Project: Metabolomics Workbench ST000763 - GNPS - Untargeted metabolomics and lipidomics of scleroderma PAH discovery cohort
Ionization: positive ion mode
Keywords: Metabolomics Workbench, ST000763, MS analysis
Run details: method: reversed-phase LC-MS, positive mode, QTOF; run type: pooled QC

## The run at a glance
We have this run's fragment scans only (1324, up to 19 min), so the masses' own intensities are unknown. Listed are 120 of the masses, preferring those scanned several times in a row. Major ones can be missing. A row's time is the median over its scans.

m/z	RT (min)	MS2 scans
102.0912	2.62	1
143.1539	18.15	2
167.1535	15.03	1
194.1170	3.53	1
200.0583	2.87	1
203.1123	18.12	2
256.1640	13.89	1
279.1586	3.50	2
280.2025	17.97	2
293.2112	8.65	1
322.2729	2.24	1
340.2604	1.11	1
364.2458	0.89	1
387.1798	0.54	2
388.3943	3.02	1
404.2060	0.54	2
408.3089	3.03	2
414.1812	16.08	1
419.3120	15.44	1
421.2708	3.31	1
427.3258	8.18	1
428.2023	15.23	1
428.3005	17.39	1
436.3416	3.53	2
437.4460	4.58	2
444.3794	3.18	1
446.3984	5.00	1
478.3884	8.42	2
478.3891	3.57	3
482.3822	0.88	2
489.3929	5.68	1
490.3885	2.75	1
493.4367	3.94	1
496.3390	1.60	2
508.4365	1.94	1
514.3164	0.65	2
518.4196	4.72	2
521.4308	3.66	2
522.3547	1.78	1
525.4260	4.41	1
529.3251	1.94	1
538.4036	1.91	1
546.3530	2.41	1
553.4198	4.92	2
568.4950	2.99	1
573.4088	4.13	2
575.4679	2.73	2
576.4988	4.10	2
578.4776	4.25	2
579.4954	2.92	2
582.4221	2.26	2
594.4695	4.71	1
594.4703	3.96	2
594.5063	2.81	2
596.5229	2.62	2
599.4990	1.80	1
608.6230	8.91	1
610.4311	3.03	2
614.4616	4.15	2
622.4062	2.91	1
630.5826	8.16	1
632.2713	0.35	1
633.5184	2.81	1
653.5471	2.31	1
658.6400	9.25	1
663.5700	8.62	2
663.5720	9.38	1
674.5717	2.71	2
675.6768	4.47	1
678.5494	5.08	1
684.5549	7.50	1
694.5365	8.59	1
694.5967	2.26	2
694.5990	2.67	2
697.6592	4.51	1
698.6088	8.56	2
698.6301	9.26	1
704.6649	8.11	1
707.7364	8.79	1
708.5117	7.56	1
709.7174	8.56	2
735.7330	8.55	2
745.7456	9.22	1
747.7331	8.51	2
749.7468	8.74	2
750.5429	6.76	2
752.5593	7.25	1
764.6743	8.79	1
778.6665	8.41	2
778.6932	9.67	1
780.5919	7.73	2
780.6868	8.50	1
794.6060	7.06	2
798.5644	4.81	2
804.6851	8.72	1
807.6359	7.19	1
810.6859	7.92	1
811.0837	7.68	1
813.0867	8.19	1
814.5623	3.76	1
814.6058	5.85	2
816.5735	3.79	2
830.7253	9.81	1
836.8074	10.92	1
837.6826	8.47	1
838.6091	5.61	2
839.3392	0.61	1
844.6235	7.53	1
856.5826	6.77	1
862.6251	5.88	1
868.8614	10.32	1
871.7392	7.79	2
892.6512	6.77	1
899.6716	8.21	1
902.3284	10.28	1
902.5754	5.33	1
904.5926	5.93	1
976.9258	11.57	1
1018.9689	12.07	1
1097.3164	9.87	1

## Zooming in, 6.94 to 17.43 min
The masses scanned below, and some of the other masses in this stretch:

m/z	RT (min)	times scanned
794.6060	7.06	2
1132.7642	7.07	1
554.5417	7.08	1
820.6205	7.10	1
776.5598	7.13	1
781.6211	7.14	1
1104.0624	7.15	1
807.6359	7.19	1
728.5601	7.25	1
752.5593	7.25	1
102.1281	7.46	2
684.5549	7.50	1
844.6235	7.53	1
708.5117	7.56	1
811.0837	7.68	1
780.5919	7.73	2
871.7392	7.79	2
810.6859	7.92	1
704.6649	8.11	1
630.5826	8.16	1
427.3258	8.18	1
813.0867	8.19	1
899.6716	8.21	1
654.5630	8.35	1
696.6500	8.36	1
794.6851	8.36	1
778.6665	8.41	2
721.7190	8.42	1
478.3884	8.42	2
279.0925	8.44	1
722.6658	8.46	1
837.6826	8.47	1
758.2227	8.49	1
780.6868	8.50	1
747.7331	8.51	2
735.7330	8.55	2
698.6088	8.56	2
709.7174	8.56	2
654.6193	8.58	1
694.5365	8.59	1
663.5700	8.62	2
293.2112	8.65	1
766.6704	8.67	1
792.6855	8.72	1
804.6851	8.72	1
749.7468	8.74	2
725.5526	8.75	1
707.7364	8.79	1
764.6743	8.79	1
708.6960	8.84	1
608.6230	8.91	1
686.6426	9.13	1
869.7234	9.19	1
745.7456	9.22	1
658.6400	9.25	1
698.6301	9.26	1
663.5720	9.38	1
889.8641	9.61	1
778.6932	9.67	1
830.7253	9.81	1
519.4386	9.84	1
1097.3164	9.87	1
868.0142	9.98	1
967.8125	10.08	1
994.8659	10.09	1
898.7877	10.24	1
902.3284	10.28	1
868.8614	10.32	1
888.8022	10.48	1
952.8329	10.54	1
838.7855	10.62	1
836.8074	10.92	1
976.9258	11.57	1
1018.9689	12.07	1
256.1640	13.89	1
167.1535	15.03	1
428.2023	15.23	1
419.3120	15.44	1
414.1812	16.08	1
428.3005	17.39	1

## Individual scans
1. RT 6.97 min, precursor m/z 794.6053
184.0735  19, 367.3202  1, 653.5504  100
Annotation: A weak lead: PC O-38:5, C46H84NO7P, [M+H]+. Confidence 0.50.
Assigned peaks:
- m/z 184.0735 C5H15NO4P+

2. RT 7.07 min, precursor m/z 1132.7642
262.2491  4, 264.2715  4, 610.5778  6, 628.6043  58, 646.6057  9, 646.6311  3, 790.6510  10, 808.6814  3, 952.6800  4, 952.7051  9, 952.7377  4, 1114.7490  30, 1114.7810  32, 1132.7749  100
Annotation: C60H110NO18+; most likely C60H109NO18 as [M+H]+. No structure assigned. Confidence 0.91. Likely class: Sphingolipids.
Assigned peaks:
- m/z 1132.7749 C60H110NO18+ precursor
- m/z 952.7051 C54H98NO12+
- m/z 952.6800 C53H94NO13+
- m/z 646.6311 C46H80N+
- m/z 646.6057 C46H78O+•
- m/z 628.6043 C42H78NO2+
Ranked candidates for C60H109NO18 [M+H]+:
- CCCCCCCCCC=CCCC=CC(O)C(COC1OC(CO)C(OC2OC(CO)C(OC3OC(CO)C(O)C(O)C3O)C(O)C2O)C(O)C1O)NC(=O)CCCCCCCCCCCC=CCCCCCCCCCC: 25%
- CC=CCCC=CCCC=CC(O)C(COC1OC(CO)C(OC2OC(CO)C(OC3OC(CO)C(O)C(O)C3O)C(O)C2O)C(O)C1O)NC(=O)CCCCCCCCCCCCCCCCCCCCCCCCCCC: 6%
- CCC=CCCC=CCCC=CC(O)C(COC1OC(CO)C(OC2OC(CO)C(OC3OC(CO)C(O)C(O)C3O)C(O)C2O)C(O)C1O)NC(=O)CCCCCCCCCCCCCCCCCCCCCCCCCC: 4%
- CCCC=CCCC=CCCC=CC(O)C(COC1OC(CO)C(OC2OC(CO)C(OC3OC(CO)C(O)C(O)C3O)C(O)C2O)C(O)C1O)NC(=O)CCCCCCCCCCCCCCCCCCCCCCCCC: 4%
- not listed: 61%

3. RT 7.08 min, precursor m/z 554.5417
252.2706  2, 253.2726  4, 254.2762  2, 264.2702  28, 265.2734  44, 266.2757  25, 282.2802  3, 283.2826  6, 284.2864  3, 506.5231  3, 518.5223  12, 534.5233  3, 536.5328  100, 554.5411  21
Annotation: Tentative composition C35H70NO3+. The selected precursor is its M+2 isotope peak.

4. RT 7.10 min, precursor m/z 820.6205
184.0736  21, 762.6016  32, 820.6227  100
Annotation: Tentative composition C48H87NO7P+. This scan alone may not settle the call.

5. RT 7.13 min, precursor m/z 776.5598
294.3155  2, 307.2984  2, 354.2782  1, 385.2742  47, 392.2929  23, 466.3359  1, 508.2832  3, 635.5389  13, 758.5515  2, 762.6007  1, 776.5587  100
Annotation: A weak lead: PE O-40:7, C45H78NO7P, [M+H]+. Confidence 0.51.
Assigned peaks:
- m/z 776.5587 C45H79NO7P+ precursor
- m/z 508.2832 C27H43NO6P+

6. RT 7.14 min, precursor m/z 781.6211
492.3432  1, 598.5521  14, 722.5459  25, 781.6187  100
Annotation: C43H87N2NaO6P+; most likely C43H87N2O6P as [M+Na]+. No structure assigned. Confidence 0.96.
Assigned peaks:
- m/z 781.6187 C43H87N2NaO6P+ precursor
- m/z 722.5459 C40H78NNaO6P+ (loss of C3H9N)

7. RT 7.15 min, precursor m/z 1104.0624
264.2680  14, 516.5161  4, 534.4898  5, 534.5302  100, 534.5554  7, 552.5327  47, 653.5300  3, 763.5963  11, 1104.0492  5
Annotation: Tentative composition C70H139N2O6+. Some main peaks are unassigned, so the spectrum may be mixed.

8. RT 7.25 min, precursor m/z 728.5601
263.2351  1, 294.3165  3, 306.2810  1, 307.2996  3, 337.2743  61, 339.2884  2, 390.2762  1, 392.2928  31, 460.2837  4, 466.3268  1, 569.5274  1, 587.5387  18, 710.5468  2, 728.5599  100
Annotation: A weak lead: PE O-36:3, C41H78NO7P, [M+H]+. Confidence 0.52.
Assigned peaks:
- m/z 728.5599 C41H79NO7P+ precursor
- m/z 587.5387 C39H71O3+
- m/z 460.2837 C23H43NO6P+
- m/z 392.2928 C20H43NO4P+
- m/z 337.2743 C21H37O3+
- m/z 307.2996 C21H39O+
- m/z 294.3165 C20H40N+

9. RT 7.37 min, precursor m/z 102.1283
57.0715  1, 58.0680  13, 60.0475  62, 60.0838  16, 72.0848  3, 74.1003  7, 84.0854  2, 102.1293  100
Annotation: Tentative composition C6H16N+.

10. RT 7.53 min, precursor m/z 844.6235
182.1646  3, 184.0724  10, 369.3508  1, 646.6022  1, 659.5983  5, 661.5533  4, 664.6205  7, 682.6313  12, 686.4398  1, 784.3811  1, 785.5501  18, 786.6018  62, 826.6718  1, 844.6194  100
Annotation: Tentative composition C48H88NNaO7P+. This scan alone may not settle the call.

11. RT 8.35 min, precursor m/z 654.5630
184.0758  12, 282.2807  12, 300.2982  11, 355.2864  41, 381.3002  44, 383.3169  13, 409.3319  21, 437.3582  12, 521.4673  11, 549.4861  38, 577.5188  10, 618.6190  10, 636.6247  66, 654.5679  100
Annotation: Tentative composition C39H76NO6+. Confidence 0.83.
Assigned peaks:
- m/z 654.5679 C39H76NO6+ precursor
- m/z 577.5188 C37H69O4+ (loss of C2H7NO2)
- m/z 549.4861 C35H65O4+
- m/z 409.3319 C25H45O4+
- m/z 383.3169 C23H43O4+
- m/z 381.3002 C23H41O4+
- m/z 355.2864 C21H39O4+
- m/z 282.2807 C18H36NO+
- m/z 184.0758 C12H10NO+

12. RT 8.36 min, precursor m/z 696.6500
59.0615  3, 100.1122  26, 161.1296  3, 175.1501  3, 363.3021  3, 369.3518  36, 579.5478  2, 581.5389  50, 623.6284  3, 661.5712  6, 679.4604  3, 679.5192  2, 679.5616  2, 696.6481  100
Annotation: Tentative composition C43H86NO5+. Confidence 0.77.
Assigned peaks:
- m/z 696.6481 C43H86NO5+ precursor
- m/z 579.5478 C41H71O+
- m/z 369.3518 C27H45+
- m/z 100.1122 C6H14N+

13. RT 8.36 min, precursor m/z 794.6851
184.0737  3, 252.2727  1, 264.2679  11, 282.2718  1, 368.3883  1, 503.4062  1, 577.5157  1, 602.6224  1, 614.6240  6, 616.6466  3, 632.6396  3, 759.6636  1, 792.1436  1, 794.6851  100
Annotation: Probably HexCer 42:1;O2, C48H93NO8, as [M+H-H2O]+. This scan alone may not settle the call. Confidence 0.77.
Assigned peaks:
- m/z 794.6851 C48H92NO7+ precursor
- m/z 614.6240 C42H80NO+
- m/z 602.6224 C41H80NO+
- m/z 368.3883 C24H50NO+
- m/z 264.2679 C18H34N+

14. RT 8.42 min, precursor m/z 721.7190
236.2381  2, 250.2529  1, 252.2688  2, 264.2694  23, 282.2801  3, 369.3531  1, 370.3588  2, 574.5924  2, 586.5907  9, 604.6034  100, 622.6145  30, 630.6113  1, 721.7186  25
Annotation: Tentative formulas, best first: C46H93N2O3+ 0.31.

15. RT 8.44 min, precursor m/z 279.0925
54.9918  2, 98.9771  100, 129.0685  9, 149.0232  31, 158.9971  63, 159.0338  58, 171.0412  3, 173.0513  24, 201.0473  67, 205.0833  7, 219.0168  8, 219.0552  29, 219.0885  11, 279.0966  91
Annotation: Reads as metal adduct ion. Confidence 0.56.

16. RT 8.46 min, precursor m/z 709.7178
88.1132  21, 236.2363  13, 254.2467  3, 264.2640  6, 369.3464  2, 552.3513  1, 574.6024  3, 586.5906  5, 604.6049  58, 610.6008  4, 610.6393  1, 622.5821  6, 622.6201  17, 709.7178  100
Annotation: Tentative formulas, best first: C45H93N2O3+ 0.09. Fragments with one fitting formula: 88.1132 C5H14N+.

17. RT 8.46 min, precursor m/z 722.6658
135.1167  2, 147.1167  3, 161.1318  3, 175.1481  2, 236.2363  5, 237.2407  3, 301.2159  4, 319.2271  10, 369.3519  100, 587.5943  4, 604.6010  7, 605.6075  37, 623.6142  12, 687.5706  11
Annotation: Tentative composition C45H88NO5+. Confidence 0.57.
Assigned peaks:
- m/z 623.6142 C44H79O+
- m/z 604.6010 C40H78NO2+
- m/z 369.3519 C27H45+
- m/z 319.2271 C20H31O3+
- m/z 301.2159 C20H29O2+
- m/z 236.2363 C16H30N+

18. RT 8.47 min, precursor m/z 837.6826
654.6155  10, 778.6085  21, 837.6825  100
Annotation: Probably SM 42:1;O2, C47H95N2O6P, as [M+Na]+. Confidence 0.86.
Assigned peaks:
- m/z 837.6825 C47H95N2NaO6P+ precursor
- m/z 778.6085 C44H86NNaO6P+ (loss of C3H9N)

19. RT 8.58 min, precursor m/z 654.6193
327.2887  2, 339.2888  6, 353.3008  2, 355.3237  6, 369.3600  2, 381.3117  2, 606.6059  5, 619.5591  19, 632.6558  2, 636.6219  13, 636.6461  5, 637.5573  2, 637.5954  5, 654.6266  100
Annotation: Precursor loses NH3 to 637.5954.

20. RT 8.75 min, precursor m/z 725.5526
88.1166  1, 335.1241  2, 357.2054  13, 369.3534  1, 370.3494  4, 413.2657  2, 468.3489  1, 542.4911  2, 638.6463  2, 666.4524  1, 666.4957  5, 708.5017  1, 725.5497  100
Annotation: Tentative composition C47H74NaO4+. Another ion of the same compound would help confirm this. Confidence 0.58.
Assigned peaks:
- m/z 725.5497 C47H74NaO4+ precursor
- m/z 666.4957 C44H67NaO3+•
- m/z 413.2657 C24H38NaO4+
- m/z 369.3534 C27H45+
- m/z 335.1241 C19H20NaO4+

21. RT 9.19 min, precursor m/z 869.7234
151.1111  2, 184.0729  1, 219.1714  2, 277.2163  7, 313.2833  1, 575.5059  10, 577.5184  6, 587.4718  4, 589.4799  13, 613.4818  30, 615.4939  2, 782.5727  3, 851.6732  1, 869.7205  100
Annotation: Tentative composition C55H97O7+.
Assigned peaks:
- m/z 869.7205 C55H97O7+ precursor
- m/z 613.4818 C39H65O5+
- m/z 589.4799 C37H65O5+
- m/z 587.4718 C37H63O5+
- m/z 577.5184 C37H69O4+
- m/z 575.5059 C37H67O4+
- m/z 277.2163 C18H29O2+
- m/z 151.1111 C10H15O+

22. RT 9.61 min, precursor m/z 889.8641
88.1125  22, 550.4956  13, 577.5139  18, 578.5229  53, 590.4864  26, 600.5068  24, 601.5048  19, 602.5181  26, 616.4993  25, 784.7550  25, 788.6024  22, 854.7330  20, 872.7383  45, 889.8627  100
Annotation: Fragments with one fitting formula: 88.1125 C5H14N+.

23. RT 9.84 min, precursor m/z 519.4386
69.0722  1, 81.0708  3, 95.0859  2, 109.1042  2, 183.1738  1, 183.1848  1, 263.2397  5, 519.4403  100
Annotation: Fragments with one fitting formula: 95.0859 C7H11+, 81.0708 C6H9+.

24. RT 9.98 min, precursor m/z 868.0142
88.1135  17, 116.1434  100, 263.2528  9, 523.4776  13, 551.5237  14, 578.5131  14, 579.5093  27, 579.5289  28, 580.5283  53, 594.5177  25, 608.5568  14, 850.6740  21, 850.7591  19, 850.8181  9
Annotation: Fragments with one fitting formula: 116.1434 C7H18N+.

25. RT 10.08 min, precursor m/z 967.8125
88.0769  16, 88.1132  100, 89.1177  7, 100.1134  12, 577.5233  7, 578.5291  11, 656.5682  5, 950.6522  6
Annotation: Fragments with one fitting formula: 88.1132 C5H14N+, 88.0769 C4H10NO+.

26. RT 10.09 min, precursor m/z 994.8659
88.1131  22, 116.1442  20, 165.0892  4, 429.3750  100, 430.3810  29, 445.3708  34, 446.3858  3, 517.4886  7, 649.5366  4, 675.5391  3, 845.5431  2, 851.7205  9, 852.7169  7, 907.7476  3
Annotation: Fragments with one fitting formula: 116.1442 C7H18N+, 88.1131 C5H14N+.

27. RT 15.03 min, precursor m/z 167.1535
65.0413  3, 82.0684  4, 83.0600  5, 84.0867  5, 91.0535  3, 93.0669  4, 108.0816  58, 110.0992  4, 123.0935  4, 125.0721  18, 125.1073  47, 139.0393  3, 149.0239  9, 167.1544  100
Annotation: Precursor loses C3H6 to 125.1073. Fragments with one fitting formula: 125.1073 C7H13N2+, 108.0816 C7H10N+, 83.0600 C4H7N2+.

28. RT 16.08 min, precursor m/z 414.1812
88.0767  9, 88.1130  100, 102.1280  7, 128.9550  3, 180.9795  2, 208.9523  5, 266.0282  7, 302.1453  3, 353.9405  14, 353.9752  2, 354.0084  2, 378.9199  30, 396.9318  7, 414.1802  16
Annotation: Fragments with one fitting formula: 102.1280 C6H16N+, 88.1130 C5H14N+, 88.0767 C4H10NO+.

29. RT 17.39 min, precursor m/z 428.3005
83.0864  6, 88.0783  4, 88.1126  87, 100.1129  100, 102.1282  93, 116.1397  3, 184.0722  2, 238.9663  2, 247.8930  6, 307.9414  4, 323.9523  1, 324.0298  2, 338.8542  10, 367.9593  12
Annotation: Tentative formulas, best first: C23H42NO6+ 0.53. If C23H42NO6+: assigned ions: 102.1282 C6H16N+, 100.1129 C6H14N+, 88.1126 C5H14N+, 83.0864 C6H11+.

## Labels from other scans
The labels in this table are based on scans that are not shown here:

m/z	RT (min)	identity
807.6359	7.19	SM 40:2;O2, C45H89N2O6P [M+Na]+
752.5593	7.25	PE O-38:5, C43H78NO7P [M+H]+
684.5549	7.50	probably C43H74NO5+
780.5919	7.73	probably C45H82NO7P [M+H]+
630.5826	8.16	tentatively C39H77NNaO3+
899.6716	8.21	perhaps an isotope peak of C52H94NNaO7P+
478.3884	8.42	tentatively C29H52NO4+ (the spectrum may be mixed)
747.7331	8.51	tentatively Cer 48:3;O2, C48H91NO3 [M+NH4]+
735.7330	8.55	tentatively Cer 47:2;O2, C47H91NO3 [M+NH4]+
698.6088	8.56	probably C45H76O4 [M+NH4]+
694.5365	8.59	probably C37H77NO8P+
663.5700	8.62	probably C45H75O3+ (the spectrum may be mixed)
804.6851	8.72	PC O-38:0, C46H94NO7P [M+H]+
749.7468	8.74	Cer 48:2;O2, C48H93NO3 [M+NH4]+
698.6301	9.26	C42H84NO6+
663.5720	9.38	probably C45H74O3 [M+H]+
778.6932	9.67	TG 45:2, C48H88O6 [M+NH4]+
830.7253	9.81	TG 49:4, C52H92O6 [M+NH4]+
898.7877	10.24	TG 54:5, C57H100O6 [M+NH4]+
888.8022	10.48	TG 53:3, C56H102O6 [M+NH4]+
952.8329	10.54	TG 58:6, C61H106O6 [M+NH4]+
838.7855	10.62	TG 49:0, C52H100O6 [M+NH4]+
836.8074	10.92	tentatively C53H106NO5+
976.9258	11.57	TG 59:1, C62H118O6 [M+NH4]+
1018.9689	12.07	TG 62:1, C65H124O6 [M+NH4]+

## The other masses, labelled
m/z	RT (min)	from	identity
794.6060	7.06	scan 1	tentatively PC O-38:5, C46H84NO7P [M+H]+
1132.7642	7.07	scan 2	probably C60H109NO18 [M+H]+
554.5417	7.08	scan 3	perhaps an isotope peak of C35H70NO3+
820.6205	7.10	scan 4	tentatively C48H87NO7P+
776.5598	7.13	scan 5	tentatively PE O-40:7, C45H78NO7P [M+H]+
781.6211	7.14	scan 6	probably C43H87N2O6P [M+Na]+
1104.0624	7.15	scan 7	tentatively C70H139N2O6+ (the spectrum may be mixed)
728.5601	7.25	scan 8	tentatively PE O-36:3, C41H78NO7P [M+H]+
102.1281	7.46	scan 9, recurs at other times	tentatively C6H16N+ (perhaps background, or a peak's tail)
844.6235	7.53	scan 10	tentatively C48H88NNaO7P+
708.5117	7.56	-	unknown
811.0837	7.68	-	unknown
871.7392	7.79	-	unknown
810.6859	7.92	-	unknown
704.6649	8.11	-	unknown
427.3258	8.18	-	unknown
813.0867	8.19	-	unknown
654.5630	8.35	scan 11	tentatively C39H76NO6+
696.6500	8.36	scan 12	tentatively C43H86NO5+
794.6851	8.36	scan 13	likely HexCer 42:1;O2, C48H93NO8 [M+H-H2O]+
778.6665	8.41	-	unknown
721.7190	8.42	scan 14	unknown
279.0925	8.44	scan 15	probably a metal adduct ion
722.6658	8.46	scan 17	tentatively C45H88NO5+
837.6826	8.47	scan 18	likely SM 42:1;O2, C47H95N2O6P [M+Na]+
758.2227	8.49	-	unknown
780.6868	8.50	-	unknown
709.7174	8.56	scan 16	unknown
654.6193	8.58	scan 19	unknown
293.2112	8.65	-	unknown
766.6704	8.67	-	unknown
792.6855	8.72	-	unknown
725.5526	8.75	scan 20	tentatively C47H74NaO4+
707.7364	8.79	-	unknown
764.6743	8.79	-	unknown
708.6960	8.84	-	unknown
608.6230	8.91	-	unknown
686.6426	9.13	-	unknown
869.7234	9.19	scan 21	tentatively C55H97O7+
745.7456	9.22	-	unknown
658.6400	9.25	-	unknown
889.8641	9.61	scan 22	unknown
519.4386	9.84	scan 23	unknown
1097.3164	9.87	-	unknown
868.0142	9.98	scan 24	unknown
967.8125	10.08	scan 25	unknown
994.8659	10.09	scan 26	unknown
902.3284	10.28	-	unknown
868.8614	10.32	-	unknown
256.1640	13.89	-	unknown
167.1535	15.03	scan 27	unknown
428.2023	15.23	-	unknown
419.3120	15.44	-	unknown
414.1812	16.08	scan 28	unknown
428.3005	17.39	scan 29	unknown